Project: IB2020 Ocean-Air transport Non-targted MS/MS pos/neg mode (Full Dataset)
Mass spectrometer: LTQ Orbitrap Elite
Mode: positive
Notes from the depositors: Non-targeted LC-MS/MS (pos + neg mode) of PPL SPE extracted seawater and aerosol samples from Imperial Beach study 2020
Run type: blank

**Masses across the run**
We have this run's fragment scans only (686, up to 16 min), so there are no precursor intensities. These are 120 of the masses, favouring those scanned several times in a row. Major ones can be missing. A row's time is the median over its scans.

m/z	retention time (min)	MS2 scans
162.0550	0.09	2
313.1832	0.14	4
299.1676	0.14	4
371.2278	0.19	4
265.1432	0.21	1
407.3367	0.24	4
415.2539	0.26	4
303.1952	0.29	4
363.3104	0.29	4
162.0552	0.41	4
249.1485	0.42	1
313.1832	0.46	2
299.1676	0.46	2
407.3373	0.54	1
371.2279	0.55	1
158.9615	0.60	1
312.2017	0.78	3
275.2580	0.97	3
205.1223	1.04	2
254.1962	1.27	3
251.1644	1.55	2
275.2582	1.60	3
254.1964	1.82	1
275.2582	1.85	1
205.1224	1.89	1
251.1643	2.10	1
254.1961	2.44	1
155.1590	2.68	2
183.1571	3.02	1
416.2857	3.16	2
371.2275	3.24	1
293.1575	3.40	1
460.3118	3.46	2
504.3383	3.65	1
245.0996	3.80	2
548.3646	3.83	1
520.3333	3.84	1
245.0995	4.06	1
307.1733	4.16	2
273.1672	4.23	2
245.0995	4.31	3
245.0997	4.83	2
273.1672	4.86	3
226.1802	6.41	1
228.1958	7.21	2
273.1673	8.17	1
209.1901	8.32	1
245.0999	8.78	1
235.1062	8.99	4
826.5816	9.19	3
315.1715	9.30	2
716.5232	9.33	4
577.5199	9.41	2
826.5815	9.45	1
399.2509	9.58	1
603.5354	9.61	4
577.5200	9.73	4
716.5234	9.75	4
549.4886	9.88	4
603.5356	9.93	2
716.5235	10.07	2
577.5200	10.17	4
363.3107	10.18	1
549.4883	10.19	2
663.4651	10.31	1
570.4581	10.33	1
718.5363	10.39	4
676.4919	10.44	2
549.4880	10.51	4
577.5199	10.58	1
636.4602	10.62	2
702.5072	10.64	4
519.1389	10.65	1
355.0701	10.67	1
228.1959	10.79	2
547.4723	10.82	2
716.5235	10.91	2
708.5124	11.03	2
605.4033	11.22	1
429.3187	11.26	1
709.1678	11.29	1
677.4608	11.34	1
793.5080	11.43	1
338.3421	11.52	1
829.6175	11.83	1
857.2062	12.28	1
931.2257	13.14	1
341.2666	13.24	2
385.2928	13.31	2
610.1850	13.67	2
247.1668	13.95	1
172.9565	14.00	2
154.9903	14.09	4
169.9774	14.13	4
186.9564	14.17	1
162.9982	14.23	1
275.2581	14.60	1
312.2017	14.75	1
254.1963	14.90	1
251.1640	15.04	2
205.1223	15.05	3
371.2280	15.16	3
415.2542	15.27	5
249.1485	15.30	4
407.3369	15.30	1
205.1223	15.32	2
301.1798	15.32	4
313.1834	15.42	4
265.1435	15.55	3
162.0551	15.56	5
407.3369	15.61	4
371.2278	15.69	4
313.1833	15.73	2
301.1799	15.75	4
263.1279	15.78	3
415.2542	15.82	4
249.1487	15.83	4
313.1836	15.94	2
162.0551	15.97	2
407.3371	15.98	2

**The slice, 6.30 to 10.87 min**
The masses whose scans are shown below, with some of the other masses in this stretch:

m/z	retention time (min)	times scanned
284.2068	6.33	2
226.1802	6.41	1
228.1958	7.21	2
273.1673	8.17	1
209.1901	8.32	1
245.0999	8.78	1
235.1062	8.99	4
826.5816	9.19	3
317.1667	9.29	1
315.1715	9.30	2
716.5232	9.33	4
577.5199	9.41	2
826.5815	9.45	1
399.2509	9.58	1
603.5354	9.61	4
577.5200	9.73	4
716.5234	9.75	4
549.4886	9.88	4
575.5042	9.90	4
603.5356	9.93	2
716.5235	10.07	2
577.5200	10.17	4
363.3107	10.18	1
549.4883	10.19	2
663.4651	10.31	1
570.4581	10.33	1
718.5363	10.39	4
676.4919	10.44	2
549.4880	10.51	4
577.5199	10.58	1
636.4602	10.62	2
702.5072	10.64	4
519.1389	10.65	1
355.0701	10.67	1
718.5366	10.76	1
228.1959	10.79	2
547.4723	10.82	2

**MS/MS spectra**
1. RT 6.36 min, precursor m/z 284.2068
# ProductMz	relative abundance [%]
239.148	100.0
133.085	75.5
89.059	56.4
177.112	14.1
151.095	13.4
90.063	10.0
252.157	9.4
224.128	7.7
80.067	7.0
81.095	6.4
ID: Ion C12H30NO6+, likely [M+NH4]+ of C12H26O6; structure open. (p = 0.90). Likely class: Organooxygen compounds.
Peak formulas, by exact mass: 89.059 C4H9O2+; 133.085 C6H13O3+; 151.095 C6H15O4+; 239.148 C10H23O6+
Chance of each structure for C12H26O6 [M+NH4]+: 3,6,9,12,15-Pentaoxaheptadecan-1-ol, CCOCCOCCOCCOCCOCCO 51%; other 49%

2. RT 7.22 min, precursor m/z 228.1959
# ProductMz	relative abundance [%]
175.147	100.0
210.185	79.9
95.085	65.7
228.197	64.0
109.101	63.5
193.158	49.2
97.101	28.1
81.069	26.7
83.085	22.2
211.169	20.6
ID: Ion formula C13H26NO2+; adduct and structure open. (p = 1.00). Likely class: Fatty Acyls.
Peak formulas, by exact mass: 81.069 C6H9+; 83.085 C6H11+; 95.085 C7H11+; 97.101 C7H13+; 109.101 C8H13+; 175.147 C13H19+; 193.158 C13H21O+; 210.185 C13H24NO+; 211.169 C13H23O2+; 228.197 C13H26NO2+ precursor

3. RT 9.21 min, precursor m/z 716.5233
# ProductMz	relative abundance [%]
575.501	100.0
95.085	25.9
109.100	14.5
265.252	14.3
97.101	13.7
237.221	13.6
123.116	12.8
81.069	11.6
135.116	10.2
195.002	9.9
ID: PE 34:2, C39H74NO8P, [M+H]+; phosphatidylethanolamine by its class-specific fragments. Sum composition; the individual chains are not resolved.
Peak formulas, by exact mass: 81.069 C6H9+; 95.085 C7H11+; 97.101 C7H13+; 109.100 C8H13+; 123.116 C9H15+; 135.116 C10H15+; 237.221 C16H29O+; 265.252 C18H33O+; 575.501 C37H67O4+

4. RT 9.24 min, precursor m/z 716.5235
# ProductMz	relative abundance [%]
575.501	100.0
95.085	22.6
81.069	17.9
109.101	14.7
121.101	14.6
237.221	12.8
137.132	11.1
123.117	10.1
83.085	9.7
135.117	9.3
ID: Ion formula C39H75NO8P+; adduct and structure open. (p = 1.00). Likely class: Glycerophospholipids.
Peak formulas, by exact mass: 81.069 C6H9+; 83.085 C6H11+; 95.085 C7H11+; 109.101 C8H13+; 121.101 C9H13+; 123.117 C9H15+; 135.117 C10H15+; 137.132 C10H17+; 575.501 C37H67O4+

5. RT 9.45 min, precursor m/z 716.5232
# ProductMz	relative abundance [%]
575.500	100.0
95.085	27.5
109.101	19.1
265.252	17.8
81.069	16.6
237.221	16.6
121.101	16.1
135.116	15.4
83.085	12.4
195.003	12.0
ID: Ion formula C39H75NO8P+; adduct and structure open. (p = 1.00). Likely class: Glycerophospholipids.
Peak formulas, by exact mass: 81.069 C6H9+; 83.085 C6H11+; 95.085 C7H11+; 109.101 C8H13+; 121.101 C9H13+; 135.116 C10H15+; 237.221 C16H29O+; 265.252 C18H33O+; 575.500 C37H67O4+

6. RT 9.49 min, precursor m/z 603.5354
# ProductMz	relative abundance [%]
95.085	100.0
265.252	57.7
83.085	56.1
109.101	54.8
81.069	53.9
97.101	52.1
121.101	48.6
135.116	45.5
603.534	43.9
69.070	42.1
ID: Ion C39H71O4+, likely [M+H-H2O]+ of C39H72O5; structure open. (p = 0.92). Likely class: Glycerolipids.
Peak formulas, by exact mass: 69.070 C5H9+; 81.069 C6H9+; 83.085 C6H11+; 95.085 C7H11+; 97.101 C7H13+; 109.101 C8H13+; 121.101 C9H13+; 135.116 C10H15+; 265.252 C18H33O+; 603.534 C39H71O4+ precursor

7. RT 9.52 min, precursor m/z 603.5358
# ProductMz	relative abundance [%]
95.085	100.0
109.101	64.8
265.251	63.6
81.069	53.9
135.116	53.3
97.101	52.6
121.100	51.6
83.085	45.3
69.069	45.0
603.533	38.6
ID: Ion C39H71O4+, likely [M+H-H2O]+ of C39H72O5; structure open. (p = 0.92). Likely class: Glycerolipids.
Peak formulas, by exact mass: 69.069 C5H9+; 81.069 C6H9+; 83.085 C6H11+; 95.085 C7H11+; 97.101 C7H13+; 109.101 C8H13+; 121.100 C9H13+; 135.116 C10H15+; 265.251 C18H33O+; 603.533 C39H71O4+ precursor

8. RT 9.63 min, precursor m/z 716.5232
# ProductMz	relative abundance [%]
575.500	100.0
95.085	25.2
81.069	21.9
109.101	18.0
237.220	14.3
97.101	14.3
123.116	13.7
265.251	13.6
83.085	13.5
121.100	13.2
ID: Level 3: PE 34:2 | C39H74NO8P | [M+H]+. Sum composition; the individual chains are not resolved.
Peak formulas, by exact mass: 81.069 C6H9+; 83.085 C6H11+; 95.085 C7H11+; 97.101 C7H13+; 109.101 C8H13+; 121.100 C9H13+; 123.116 C9H15+; 237.220 C16H29O+; 265.251 C18H33O+; 575.500 C37H67O4+

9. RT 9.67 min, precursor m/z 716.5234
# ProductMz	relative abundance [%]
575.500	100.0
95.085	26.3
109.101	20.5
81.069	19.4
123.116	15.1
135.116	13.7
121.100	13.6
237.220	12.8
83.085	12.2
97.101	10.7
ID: Lipid: PE 34:2 (C39H74NO8P, [M+H]+).
Peak formulas, by exact mass: 81.069 C6H9+; 83.085 C6H11+; 95.085 C7H11+; 97.101 C7H13+; 109.101 C8H13+; 121.100 C9H13+; 123.116 C9H15+; 135.116 C10H15+; 237.220 C16H29O+; 575.500 C37H67O4+

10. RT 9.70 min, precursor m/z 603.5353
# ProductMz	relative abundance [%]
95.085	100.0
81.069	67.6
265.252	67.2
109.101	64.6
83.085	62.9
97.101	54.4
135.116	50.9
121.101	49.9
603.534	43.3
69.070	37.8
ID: Ion C39H71O4+, likely [M+H-H2O]+ of C39H72O5; structure open. (p = 0.92). Likely class: Glycerolipids.
Peak formulas, by exact mass: 69.070 C5H9+; 81.069 C6H9+; 83.085 C6H11+; 95.085 C7H11+; 97.101 C7H13+; 109.101 C8H13+; 121.101 C9H13+; 135.116 C10H15+; 265.252 C18H33O+; 603.534 C39H71O4+ precursor

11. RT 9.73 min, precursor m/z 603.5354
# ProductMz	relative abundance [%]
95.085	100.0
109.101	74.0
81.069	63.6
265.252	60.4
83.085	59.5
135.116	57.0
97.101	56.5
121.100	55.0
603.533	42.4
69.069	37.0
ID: Ion C39H71O4+, likely [M+H-H2O]+ of C39H72O5; structure open. (p = 0.92). Likely class: Glycerolipids.
Peak formulas, by exact mass: 69.069 C5H9+; 81.069 C6H9+; 83.085 C6H11+; 95.085 C7H11+; 97.101 C7H13+; 109.101 C8H13+; 121.100 C9H13+; 135.116 C10H15+; 265.252 C18H33O+; 603.533 C39H71O4+ precursor

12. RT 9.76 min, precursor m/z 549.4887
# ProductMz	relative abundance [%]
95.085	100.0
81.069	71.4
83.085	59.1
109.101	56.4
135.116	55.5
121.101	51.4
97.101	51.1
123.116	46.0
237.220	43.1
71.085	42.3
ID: Ion formula C35H65O4+; adduct and structure open. (p = 1.00). Likely class: Glycerolipids.
Peak formulas, by exact mass: 71.085 C5H11+; 81.069 C6H9+; 83.085 C6H11+; 95.085 C7H11+; 97.101 C7H13+; 109.101 C8H13+; 121.101 C9H13+; 123.116 C9H15+; 135.116 C10H15+; 237.220 C16H29O+

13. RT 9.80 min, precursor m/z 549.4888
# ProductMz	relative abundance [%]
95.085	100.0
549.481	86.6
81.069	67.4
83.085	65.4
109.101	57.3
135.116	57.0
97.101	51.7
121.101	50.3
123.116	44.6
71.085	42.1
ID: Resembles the [M+H-H2O]+ spectrum of DG 34:1 (m/z 577.5190); the precursor differs by -C2H4. Ion formula C35H65O4+. Treat the relationship as a lead only.
Peak formulas, by exact mass: 71.085 C5H11+; 81.069 C6H9+; 83.085 C6H11+; 95.085 C7H11+; 97.101 C7H13+; 109.101 C8H13+; 121.101 C9H13+; 123.116 C9H15+; 135.116 C10H15+; 549.481 C35H65O4+ precursor

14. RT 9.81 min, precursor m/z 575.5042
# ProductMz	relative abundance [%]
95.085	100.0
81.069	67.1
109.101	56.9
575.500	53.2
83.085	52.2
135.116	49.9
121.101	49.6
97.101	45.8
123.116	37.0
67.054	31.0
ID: Ion formula C37H67O4+; adduct and structure open. (p = 0.99).
Peak formulas, by exact mass: 67.054 C5H7+; 81.069 C6H9+; 83.085 C6H11+; 95.085 C7H11+; 97.101 C7H13+; 109.101 C8H13+; 121.101 C9H13+; 123.116 C9H15+; 135.116 C10H15+; 575.500 C37H67O4+ precursor

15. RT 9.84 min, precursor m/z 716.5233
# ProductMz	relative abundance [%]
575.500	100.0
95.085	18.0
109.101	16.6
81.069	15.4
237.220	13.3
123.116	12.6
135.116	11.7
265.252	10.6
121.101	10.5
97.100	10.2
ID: Lipid: PE 34:2 (C39H74NO8P, [M+H]+).
Peak formulas, by exact mass: 81.069 C6H9+; 95.085 C7H11+; 97.100 C7H13+; 109.101 C8H13+; 121.101 C9H13+; 123.116 C9H15+; 135.116 C10H15+; 237.220 C16H29O+; 265.252 C18H33O+; 575.500 C37H67O4+

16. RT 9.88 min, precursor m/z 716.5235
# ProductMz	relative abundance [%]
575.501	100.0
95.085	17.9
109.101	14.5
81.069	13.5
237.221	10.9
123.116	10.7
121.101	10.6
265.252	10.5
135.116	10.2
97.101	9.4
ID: [M+H]+ of PE 34:2, C39H74NO8P (rule-based lipid annotation).
Peak formulas, by exact mass: 81.069 C6H9+; 95.085 C7H11+; 97.101 C7H13+; 109.101 C8H13+; 121.101 C9H13+; 123.116 C9H15+; 135.116 C10H15+; 237.221 C16H29O+; 265.252 C18H33O+; 575.501 C37H67O4+

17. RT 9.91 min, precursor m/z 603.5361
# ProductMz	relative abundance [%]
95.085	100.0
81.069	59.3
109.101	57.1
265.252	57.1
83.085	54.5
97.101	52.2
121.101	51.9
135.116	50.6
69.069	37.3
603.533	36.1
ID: Ion C39H71O4+, likely [M+H-H2O]+ of C39H72O5; structure open. (p = 0.92). Likely class: Glycerolipids.
Peak formulas, by exact mass: 69.069 C5H9+; 81.069 C6H9+; 83.085 C6H11+; 95.085 C7H11+; 97.101 C7H13+; 109.101 C8H13+; 121.101 C9H13+; 135.116 C10H15+; 265.252 C18H33O+; 603.533 C39H71O4+ precursor

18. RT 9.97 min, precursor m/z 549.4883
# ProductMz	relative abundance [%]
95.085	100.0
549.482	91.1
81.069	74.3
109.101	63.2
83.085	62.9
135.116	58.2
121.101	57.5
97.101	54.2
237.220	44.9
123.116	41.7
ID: Ion formula C35H65O4+; adduct and structure open. (p = 1.00). Likely class: Glycerolipids.
Peak formulas, by exact mass: 81.069 C6H9+; 83.085 C6H11+; 95.085 C7H11+; 97.101 C7H13+; 109.101 C8H13+; 121.101 C9H13+; 123.116 C9H15+; 135.116 C10H15+; 237.220 C16H29O+; 549.482 C35H65O4+ precursor

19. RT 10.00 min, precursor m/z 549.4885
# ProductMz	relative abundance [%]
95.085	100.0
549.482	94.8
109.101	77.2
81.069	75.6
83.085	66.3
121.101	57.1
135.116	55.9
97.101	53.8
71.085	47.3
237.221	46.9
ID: Ion C35H65O4+, likely [M+H-H2O]+ of C35H66O5; structure open. (p = 0.96). Likely class: Glycerolipids.
Peak formulas, by exact mass: 71.085 C5H11+; 81.069 C6H9+; 83.085 C6H11+; 95.085 C7H11+; 97.101 C7H13+; 109.101 C8H13+; 121.101 C9H13+; 135.116 C10H15+; 237.221 C16H29O+; 549.482 C35H65O4+ precursor

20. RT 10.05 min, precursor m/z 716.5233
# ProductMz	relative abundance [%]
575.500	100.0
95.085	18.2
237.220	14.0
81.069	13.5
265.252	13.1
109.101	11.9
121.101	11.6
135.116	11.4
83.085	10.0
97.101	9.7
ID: Lipid: PE 34:2 (C39H74NO8P, [M+H]+). Sum composition; the individual chains are not resolved.
Peak formulas, by exact mass: 81.069 C6H9+; 83.085 C6H11+; 95.085 C7H11+; 97.101 C7H13+; 109.101 C8H13+; 121.101 C9H13+; 135.116 C10H15+; 237.220 C16H29O+; 265.252 C18H33O+; 575.500 C37H67O4+

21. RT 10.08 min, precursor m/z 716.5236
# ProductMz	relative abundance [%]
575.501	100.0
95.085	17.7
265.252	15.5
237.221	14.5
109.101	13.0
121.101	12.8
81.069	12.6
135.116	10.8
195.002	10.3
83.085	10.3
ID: PE 34:2, C39H74NO8P, [M+H]+; phosphatidylethanolamine by its class-specific fragments. Sum composition; the individual chains are not resolved.
Peak formulas, by exact mass: 81.069 C6H9+; 83.085 C6H11+; 95.085 C7H11+; 109.101 C8H13+; 121.101 C9H13+; 135.116 C10H15+; 237.221 C16H29O+; 265.252 C18H33O+; 575.501 C37H67O4+

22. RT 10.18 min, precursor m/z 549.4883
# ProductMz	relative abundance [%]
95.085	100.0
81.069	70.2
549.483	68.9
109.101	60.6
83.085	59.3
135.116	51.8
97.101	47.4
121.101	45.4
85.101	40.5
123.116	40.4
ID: Ion C35H65O4+, likely [M+H-H2O]+ of C35H66O5; structure open. (p = 0.96). Likely class: Glycerolipids.
Peak formulas, by exact mass: 81.069 C6H9+; 83.085 C6H11+; 85.101 C6H13+; 95.085 C7H11+; 97.101 C7H13+; 109.101 C8H13+; 121.101 C9H13+; 123.116 C9H15+; 135.116 C10H15+; 549.483 C35H65O4+ precursor

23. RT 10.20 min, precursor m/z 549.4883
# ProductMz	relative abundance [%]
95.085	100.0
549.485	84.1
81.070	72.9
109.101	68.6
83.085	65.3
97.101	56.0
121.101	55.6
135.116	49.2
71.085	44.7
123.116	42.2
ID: Ion C35H65O4+, likely [M+H-H2O]+ of C35H66O5; structure open. (p = 0.96). Likely class: Glycerolipids.
Peak formulas, by exact mass: 71.085 C5H11+; 81.070 C6H9+; 83.085 C6H11+; 95.085 C7H11+; 97.101 C7H13+; 109.101 C8H13+; 121.101 C9H13+; 123.116 C9H15+; 135.116 C10H15+; 549.485 C35H65O4+ precursor

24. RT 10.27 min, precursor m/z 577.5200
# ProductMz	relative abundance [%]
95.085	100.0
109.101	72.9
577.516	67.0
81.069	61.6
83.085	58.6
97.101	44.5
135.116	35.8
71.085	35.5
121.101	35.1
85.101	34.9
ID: Ion formula C37H69O4+; adduct and structure open. (p = 1.00). Likely class: Glycerolipids.
Peak formulas, by exact mass: 71.085 C5H11+; 81.069 C6H9+; 83.085 C6H11+; 85.101 C6H13+; 95.085 C7H11+; 97.101 C7H13+; 109.101 C8H13+; 121.101 C9H13+; 135.116 C10H15+; 577.516 C37H69O4+ precursor

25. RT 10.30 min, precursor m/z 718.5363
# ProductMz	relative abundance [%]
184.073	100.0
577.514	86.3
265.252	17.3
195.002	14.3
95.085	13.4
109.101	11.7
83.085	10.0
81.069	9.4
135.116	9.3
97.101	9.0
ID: Ion formula C39H77NO8P+; adduct and structure open. (p = 1.00). Likely class: Glycerophospholipids.
Peak formulas, by exact mass: 81.069 C6H9+; 83.085 C6H11+; 95.085 C7H11+; 97.101 C7H13+; 109.101 C8H13+; 135.116 C10H15+; 184.073 C5H15NO4P+; 265.252 C18H33O+

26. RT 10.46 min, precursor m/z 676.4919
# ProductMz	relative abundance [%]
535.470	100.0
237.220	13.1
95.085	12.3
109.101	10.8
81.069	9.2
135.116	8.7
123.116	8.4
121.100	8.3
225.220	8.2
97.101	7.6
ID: Fragments are those of a phosphatidylethanolamine. Mass fits PE 31:1, C36H70NO8P, as [M+H]+. Sum composition; the individual chains are not resolved.
Peak formulas, by exact mass: 81.069 C6H9+; 95.085 C7H11+; 97.101 C7H13+; 109.101 C8H13+; 121.100 C9H13+; 123.116 C9H15+; 135.116 C10H15+; 225.220 C15H29O+; 237.220 C16H29O+; 535.470 C34H63O4+

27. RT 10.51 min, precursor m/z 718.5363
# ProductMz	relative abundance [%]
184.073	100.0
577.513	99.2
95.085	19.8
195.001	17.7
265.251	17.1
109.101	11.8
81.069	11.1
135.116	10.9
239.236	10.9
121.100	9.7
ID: Ion formula C39H77NO8P+; adduct and structure open. (p = 1.00). Likely class: Glycerophospholipids.
Peak formulas, by exact mass: 81.069 C6H9+; 95.085 C7H11+; 109.101 C8H13+; 121.100 C9H13+; 135.116 C10H15+; 184.073 C5H15NO4P+; 239.236 C16H31O+; 265.251 C18H33O+

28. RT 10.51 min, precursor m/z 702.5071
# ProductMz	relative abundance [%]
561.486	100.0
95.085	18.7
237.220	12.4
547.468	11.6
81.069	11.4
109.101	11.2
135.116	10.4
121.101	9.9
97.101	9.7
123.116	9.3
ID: Level 3: PE 33:2 | C38H72NO8P | [M+H]+.
Peak formulas, by exact mass: 81.069 C6H9+; 95.085 C7H11+; 97.101 C7H13+; 109.101 C8H13+; 121.101 C9H13+; 123.116 C9H15+; 135.116 C10H15+; 237.220 C16H29O+; 547.468 C35H63O4+; 561.486 C36H65O4+

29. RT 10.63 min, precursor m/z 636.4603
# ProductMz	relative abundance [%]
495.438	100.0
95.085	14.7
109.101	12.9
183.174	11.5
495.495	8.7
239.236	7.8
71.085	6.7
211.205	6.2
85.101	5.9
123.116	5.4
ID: Lipid: PE 28:0 (C33H66NO8P, [M+H]+).
Peak formulas, by exact mass: 71.085 C5H11+; 85.101 C6H13+; 95.085 C7H11+; 109.101 C8H13+; 123.116 C9H15+; 183.174 C12H23O+; 211.205 C14H27O+; 239.236 C16H31O+; 495.438 C31H59O4+

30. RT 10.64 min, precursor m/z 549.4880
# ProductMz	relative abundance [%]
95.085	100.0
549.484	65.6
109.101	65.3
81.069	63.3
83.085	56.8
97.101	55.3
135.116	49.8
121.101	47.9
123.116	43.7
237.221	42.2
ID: Ion formula C35H65O4+; adduct and structure open. (p = 1.00). Likely class: Glycerolipids.
Peak formulas, by exact mass: 81.069 C6H9+; 83.085 C6H11+; 95.085 C7H11+; 97.101 C7H13+; 109.101 C8H13+; 121.101 C9H13+; 123.116 C9H15+; 135.116 C10H15+; 237.221 C16H29O+; 549.484 C35H65O4+ precursor

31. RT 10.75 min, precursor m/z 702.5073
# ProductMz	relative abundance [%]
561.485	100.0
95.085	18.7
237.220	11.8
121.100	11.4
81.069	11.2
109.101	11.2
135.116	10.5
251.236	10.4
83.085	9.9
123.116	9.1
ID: PE 33:2, C38H72NO8P, [M+H]+; phosphatidylethanolamine by its class-specific fragments. Only the total of carbons and double bonds is known.
Peak formulas, by exact mass: 81.069 C6H9+; 83.085 C6H11+; 95.085 C7H11+; 109.101 C8H13+; 121.100 C9H13+; 123.116 C9H15+; 135.116 C10H15+; 237.220 C16H29O+; 251.236 C17H31O+; 561.485 C36H65O4+

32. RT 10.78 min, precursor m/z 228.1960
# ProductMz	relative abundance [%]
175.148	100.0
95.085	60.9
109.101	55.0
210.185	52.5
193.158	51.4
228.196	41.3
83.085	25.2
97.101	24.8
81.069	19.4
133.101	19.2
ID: Ion formula C13H26NO2+; adduct and structure open. (p = 1.00). Likely class: Fatty Acyls.
Peak formulas, by exact mass: 81.069 C6H9+; 83.085 C6H11+; 95.085 C7H11+; 97.101 C7H13+; 109.101 C8H13+; 133.101 C10H13+; 175.148 C13H19+; 193.158 C13H21O+; 210.185 C13H24NO+; 228.196 C13H26NO2+ precursor

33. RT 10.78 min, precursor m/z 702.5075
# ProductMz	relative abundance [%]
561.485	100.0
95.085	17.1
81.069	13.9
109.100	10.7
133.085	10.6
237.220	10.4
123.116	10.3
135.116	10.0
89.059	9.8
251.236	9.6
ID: PE 33:2, C38H72NO8P, [M+H]+; phosphatidylethanolamine by its class-specific fragments.
Peak formulas, by exact mass: 81.069 C6H9+; 95.085 C7H11+; 109.100 C8H13+; 123.116 C9H15+; 135.116 C10H15+; 237.220 C16H29O+; 251.236 C17H31O+; 561.485 C36H65O4+

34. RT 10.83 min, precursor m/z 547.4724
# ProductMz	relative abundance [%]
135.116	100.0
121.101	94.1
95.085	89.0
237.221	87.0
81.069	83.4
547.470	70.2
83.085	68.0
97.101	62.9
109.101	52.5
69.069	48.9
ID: Ion formula C35H63O4+; adduct and structure open. (p = 0.99). Likely class: Glycerolipids.
Peak formulas, by exact mass: 69.069 C5H9+; 81.069 C6H9+; 83.085 C6H11+; 95.085 C7H11+; 97.101 C7H13+; 109.101 C8H13+; 121.101 C9H13+; 135.116 C10H15+; 237.221 C16H29O+; 547.470 C35H63O4+ precursor

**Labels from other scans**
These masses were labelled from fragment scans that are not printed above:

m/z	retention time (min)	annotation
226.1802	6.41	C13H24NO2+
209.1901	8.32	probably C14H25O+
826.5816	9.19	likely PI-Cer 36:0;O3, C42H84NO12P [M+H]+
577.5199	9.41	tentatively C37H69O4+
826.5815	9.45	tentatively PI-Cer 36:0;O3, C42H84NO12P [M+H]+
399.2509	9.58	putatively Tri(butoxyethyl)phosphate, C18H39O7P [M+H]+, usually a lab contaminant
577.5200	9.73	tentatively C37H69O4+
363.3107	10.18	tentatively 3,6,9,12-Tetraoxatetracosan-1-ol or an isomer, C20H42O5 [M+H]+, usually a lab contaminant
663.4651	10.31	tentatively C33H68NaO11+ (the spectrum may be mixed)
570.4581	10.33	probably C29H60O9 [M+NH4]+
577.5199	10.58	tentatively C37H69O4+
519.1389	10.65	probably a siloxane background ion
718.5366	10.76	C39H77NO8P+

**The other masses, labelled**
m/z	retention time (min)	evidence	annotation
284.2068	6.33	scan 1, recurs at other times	probably C12H26O6 [M+NH4]+ (perhaps background, or a peak's tail)
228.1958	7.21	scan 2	C13H26NO2+
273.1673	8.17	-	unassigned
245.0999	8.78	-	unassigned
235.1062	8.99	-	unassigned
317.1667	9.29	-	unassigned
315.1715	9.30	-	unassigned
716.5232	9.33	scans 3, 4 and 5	PE 34:2, C39H74NO8P [M+H]+
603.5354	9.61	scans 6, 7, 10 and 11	probably C39H72O5 [M+H-H2O]+
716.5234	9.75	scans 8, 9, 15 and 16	PE 34:2, C39H74NO8P [M+H]+
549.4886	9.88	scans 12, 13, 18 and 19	probably C35H66O5 [M+H-H2O]+
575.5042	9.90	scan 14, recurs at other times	C37H67O4+ (perhaps background, or a peak's tail)
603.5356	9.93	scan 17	probably C39H72O5 [M+H-H2O]+
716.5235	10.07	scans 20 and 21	PE 34:2, C39H74NO8P [M+H]+
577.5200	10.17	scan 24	C37H69O4+
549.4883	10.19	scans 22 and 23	probably C35H66O5 [M+H-H2O]+
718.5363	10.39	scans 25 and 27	C39H77NO8P+
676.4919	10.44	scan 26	PE 31:1, C36H70NO8P [M+H]+
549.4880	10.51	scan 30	C35H65O4+
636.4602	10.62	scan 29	PE 28:0, C33H66NO8P [M+H]+
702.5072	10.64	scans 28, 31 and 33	PE 33:2, C38H72NO8P [M+H]+
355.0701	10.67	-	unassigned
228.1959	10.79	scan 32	C13H26NO2+
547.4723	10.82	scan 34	C35H63O4+